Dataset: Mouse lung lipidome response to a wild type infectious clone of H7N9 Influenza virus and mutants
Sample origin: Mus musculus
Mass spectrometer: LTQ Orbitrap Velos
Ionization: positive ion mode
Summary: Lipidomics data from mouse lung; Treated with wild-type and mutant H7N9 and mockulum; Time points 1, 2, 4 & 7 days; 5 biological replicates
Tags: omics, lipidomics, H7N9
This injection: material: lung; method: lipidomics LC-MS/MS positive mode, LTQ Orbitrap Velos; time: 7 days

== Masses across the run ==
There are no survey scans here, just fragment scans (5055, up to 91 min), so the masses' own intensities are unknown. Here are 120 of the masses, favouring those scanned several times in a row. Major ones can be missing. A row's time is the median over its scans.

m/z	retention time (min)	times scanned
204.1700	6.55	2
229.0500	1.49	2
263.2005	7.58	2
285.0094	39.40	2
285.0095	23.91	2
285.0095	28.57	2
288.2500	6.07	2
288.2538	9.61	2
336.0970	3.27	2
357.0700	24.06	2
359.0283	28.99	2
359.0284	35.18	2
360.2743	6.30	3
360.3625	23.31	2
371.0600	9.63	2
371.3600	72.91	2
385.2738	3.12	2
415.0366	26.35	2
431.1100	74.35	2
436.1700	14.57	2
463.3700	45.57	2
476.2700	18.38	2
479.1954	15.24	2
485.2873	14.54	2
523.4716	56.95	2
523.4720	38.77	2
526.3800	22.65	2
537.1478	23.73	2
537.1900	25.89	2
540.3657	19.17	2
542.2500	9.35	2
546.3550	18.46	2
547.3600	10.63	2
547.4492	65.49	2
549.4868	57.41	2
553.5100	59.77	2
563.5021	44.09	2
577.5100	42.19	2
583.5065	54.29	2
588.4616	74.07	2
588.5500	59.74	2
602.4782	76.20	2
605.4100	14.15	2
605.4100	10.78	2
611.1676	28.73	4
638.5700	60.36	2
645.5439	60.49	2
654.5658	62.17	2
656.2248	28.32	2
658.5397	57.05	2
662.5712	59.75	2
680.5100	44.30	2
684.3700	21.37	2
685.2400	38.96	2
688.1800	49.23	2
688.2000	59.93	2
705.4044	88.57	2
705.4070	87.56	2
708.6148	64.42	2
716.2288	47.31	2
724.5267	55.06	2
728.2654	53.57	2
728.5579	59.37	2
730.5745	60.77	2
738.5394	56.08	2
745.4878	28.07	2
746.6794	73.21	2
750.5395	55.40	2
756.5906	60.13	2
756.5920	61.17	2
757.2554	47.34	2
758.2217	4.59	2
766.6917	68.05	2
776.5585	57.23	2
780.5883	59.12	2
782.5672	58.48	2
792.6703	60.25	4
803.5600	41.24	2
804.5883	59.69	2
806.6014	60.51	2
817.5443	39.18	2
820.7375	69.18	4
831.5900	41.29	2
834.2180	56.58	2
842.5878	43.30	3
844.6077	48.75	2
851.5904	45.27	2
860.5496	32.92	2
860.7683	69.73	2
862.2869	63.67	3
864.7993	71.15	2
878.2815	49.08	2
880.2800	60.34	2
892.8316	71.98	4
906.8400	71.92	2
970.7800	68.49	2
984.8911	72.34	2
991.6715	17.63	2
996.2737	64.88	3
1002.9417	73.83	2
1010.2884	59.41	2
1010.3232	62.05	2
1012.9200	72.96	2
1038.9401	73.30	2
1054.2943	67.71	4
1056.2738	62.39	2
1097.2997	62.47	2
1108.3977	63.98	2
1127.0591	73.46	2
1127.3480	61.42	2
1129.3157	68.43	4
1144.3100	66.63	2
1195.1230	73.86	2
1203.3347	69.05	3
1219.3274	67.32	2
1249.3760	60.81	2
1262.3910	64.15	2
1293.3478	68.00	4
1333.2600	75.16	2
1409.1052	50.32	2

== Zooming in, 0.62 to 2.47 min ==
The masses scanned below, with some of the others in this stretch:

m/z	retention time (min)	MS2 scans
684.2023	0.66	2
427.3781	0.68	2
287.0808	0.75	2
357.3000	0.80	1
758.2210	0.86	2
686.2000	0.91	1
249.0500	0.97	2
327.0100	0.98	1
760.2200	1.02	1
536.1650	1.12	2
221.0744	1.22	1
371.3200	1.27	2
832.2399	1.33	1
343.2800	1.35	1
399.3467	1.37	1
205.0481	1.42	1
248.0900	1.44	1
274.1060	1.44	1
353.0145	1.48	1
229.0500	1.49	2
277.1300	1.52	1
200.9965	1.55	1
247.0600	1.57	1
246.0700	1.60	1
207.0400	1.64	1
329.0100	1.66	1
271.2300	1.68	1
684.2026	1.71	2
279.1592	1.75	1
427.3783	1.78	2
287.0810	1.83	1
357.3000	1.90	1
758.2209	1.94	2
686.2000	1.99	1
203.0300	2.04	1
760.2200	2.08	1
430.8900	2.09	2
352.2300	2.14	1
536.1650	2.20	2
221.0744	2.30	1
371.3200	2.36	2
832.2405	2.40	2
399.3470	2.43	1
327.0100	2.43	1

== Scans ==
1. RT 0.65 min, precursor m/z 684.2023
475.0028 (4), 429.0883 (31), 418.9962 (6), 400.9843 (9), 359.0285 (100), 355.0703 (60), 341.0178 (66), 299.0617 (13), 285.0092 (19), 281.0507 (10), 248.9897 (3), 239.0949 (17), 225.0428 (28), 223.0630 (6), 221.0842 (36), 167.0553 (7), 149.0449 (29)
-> Reads as siloxane background ion.

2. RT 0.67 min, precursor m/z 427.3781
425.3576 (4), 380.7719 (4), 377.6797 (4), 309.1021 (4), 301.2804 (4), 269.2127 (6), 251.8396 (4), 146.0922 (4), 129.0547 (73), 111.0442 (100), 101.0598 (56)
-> Ion C26H51O4+, likely [M+H]+ of C26H50O4; structure open. Likely class: Fatty Acyls.
Chance of each structure for C26H50O4 [M+H]+:
21% bis(8-methylnonyl) hexanedioate, CC(C)CCCCCCCOC(=O)CCCCC(=O)OCCCCCCCC(C)C
8% didecyl hexanedioate, CCCCCCCCCCOC(=O)CCCCC(=O)OCCCCCCCCCC
3% bis(5-methyl-2-propan-2-ylhexyl) hexanedioate, CC(C)CCC(COC(=O)CCCCC(=O)OCC(CCC(C)C)C(C)C)C(C)C
68% other
Fragment ions:
269.2127 = C16H29O3+
129.0547 = C6H9O3+
111.0442 = C6H7O2+
101.0598 = C5H9O2+

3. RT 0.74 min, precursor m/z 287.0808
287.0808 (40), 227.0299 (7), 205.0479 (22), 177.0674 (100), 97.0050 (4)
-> Ranked ion formulas (unconfirmed): C9H21O6P2+, score 0.23. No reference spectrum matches.

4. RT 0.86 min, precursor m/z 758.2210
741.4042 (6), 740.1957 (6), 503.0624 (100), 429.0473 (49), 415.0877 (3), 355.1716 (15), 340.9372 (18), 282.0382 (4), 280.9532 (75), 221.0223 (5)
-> Reads as siloxane background ion. This scan alone may not settle the call.

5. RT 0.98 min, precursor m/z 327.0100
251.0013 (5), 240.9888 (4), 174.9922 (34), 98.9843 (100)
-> Tentative composition C9H19Cl3O4P+.

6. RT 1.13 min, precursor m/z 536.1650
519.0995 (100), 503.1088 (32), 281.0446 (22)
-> Reads as siloxane background ion. This scan alone may not settle the call.

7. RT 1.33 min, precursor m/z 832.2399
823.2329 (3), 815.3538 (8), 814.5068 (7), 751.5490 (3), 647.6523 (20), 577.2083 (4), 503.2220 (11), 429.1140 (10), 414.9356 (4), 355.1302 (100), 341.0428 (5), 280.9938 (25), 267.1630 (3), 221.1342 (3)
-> Reads as siloxane background ion. This scan alone may not settle the call.

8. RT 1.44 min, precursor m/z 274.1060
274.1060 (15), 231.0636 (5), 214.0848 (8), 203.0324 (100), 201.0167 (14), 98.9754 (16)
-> No confident formula. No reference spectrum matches.

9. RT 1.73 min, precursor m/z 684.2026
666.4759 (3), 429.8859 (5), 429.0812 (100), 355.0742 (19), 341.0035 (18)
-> Reads as siloxane background ion. This scan alone may not settle the call.

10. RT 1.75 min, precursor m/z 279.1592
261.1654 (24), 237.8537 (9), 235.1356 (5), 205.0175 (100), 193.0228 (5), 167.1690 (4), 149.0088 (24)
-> Tentative composition C16H23O4+. This scan alone may not settle the call. Much of the strong signal is not assigned to this ion.

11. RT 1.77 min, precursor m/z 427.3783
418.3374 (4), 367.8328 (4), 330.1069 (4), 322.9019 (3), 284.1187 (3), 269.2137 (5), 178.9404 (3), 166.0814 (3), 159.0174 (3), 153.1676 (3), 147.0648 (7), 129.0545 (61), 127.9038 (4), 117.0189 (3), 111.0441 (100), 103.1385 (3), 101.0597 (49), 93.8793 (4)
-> Ion C26H51O4+, likely [M+H]+ of C26H50O4; structure open. Likely class: Fatty Acyls.
Chance of each structure for C26H50O4 [M+H]+:
21% bis(8-methylnonyl) hexanedioate, CC(C)CCCCCCCOC(=O)CCCCC(=O)OCCCCCCCC(C)C
8% didecyl hexanedioate, CCCCCCCCCCOC(=O)CCCCC(=O)OCCCCCCCCCC
3% bis(5-methyl-2-propan-2-ylhexyl) hexanedioate, CC(C)CCC(COC(=O)CCCCC(=O)OCC(CCC(C)C)C(C)C)C(C)C
68% other
Fragment ions:
147.0648 = C6H11O4+
129.0545 = C6H9O3+
111.0441 = C6H7O2+
101.0597 = C5H9O2+

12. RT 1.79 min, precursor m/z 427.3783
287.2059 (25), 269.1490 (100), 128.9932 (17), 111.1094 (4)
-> Ion formula C26H51O4+; adduct and structure open. This scan alone may not settle the call. Much of the strong signal is not assigned to this ion.

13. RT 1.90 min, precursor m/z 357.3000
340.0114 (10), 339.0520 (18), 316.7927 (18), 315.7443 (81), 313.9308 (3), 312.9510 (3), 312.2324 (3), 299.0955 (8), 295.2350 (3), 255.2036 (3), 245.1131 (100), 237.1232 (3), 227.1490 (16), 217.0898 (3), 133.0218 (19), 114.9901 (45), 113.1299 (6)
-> Tentative composition C21H41O4+. This scan alone may not settle the call. Much of the strong signal is not assigned to this ion.

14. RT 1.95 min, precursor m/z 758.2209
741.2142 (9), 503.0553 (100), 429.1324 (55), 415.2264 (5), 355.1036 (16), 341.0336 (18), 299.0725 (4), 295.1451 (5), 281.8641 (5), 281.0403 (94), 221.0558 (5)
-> Reads as siloxane background ion. This scan alone may not settle the call.

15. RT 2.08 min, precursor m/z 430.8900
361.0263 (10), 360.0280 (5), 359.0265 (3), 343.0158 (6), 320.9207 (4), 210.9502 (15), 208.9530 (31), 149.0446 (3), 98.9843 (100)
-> Reads as inorganic or metal-containing ion.

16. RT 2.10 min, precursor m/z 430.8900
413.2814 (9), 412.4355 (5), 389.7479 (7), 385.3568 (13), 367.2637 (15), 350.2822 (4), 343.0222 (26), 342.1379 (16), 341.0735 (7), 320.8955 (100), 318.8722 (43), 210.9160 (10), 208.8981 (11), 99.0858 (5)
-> Reads as inorganic or metal-containing ion. This scan alone may not settle the call.

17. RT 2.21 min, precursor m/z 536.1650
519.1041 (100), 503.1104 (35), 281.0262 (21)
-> Reads as siloxane background ion. This scan alone may not settle the call.

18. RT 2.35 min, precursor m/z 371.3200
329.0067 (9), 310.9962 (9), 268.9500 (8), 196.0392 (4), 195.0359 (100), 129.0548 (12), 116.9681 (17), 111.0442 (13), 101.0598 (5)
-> Fragments with one fitting formula: 129.0548 C6H9O3+, 111.0442 C6H7O2+. No confident formula. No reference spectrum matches.

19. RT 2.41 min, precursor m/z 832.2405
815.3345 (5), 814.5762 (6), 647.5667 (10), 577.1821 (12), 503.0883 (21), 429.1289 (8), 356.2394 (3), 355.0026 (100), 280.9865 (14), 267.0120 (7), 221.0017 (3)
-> Reads as siloxane background ion. This scan alone may not settle the call.

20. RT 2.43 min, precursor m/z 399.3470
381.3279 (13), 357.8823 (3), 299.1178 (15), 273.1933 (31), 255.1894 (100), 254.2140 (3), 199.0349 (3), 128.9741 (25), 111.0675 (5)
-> Tentative composition C24H47O4+. This scan alone may not settle the call. Much of the strong signal is not assigned to this ion.

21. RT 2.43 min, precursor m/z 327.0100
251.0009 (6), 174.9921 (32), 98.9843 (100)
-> Tentative composition C9H19Cl3O4P+.
Chance of each structure for C9H18Cl3O4P [M+H]+:
39% Tris(2-chloropropyl) phosphate, CC(Cl)COP(=O)(OCC(C)Cl)OCC(C)Cl
17% Tris(1-chloro-2-propyl)phosphate, CC(CCl)OP(=O)(OC(C)CCl)OC(C)CCl
6% bis(1-chloropropan-2-yl) 2-chloropropyl phosphate, CC(Cl)COP(=O)(OC(C)CCl)OC(C)CCl
4% 1-chloropropan-2-yl bis(2-chloropropyl) phosphate, CC(Cl)COP(=O)(OCC(C)Cl)OC(C)CCl
4% Tris(3-chloropropyl) phosphate, O=P(OCCCCl)(OCCCCl)OCCCCl
30% other

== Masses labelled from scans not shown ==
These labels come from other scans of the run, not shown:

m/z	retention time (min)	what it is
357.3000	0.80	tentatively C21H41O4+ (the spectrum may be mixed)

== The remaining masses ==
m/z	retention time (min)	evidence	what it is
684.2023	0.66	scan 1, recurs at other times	probably a siloxane background ion (perhaps background, or a peak's tail)
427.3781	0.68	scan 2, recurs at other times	probably C26H50O4 [M+H]+ (perhaps background, or a peak's tail)
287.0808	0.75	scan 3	unlabelled
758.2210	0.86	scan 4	probably a siloxane background ion
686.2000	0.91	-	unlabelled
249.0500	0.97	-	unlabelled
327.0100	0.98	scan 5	tentatively C9H19Cl3O4P+
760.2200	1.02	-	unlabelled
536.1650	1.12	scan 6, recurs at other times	probably a siloxane background ion (perhaps background, or a peak's tail)
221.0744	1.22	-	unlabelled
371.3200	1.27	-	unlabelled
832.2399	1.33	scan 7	probably a siloxane background ion
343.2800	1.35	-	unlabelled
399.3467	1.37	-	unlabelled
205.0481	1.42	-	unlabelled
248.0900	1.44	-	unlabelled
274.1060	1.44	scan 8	unlabelled
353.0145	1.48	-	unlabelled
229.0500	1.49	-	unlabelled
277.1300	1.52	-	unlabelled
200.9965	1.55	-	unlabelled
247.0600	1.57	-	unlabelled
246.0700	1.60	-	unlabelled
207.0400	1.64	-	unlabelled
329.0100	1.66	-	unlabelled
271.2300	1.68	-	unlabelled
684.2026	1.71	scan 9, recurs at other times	probably a siloxane background ion (perhaps background, or a peak's tail)
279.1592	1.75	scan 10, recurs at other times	tentatively C16H23O4+ (the spectrum may be mixed) (perhaps background, or a peak's tail)
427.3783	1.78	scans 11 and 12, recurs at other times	probably C26H50O4 [M+H]+ (perhaps background, or a peak's tail)
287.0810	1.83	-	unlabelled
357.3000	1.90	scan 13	tentatively C21H41O4+ (the spectrum may be mixed)
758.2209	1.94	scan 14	probably a siloxane background ion
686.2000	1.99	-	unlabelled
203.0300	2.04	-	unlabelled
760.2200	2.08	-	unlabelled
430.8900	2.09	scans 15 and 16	probably an inorganic or metal-containing ion
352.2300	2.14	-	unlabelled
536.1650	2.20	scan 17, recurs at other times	probably a siloxane background ion (perhaps background, or a peak's tail)
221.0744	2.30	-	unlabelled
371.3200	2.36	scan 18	unlabelled
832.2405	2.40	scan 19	probably a siloxane background ion
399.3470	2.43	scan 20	tentatively C24H47O4+ (the spectrum may be mixed)
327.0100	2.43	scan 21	tentatively C9H19Cl3O4P+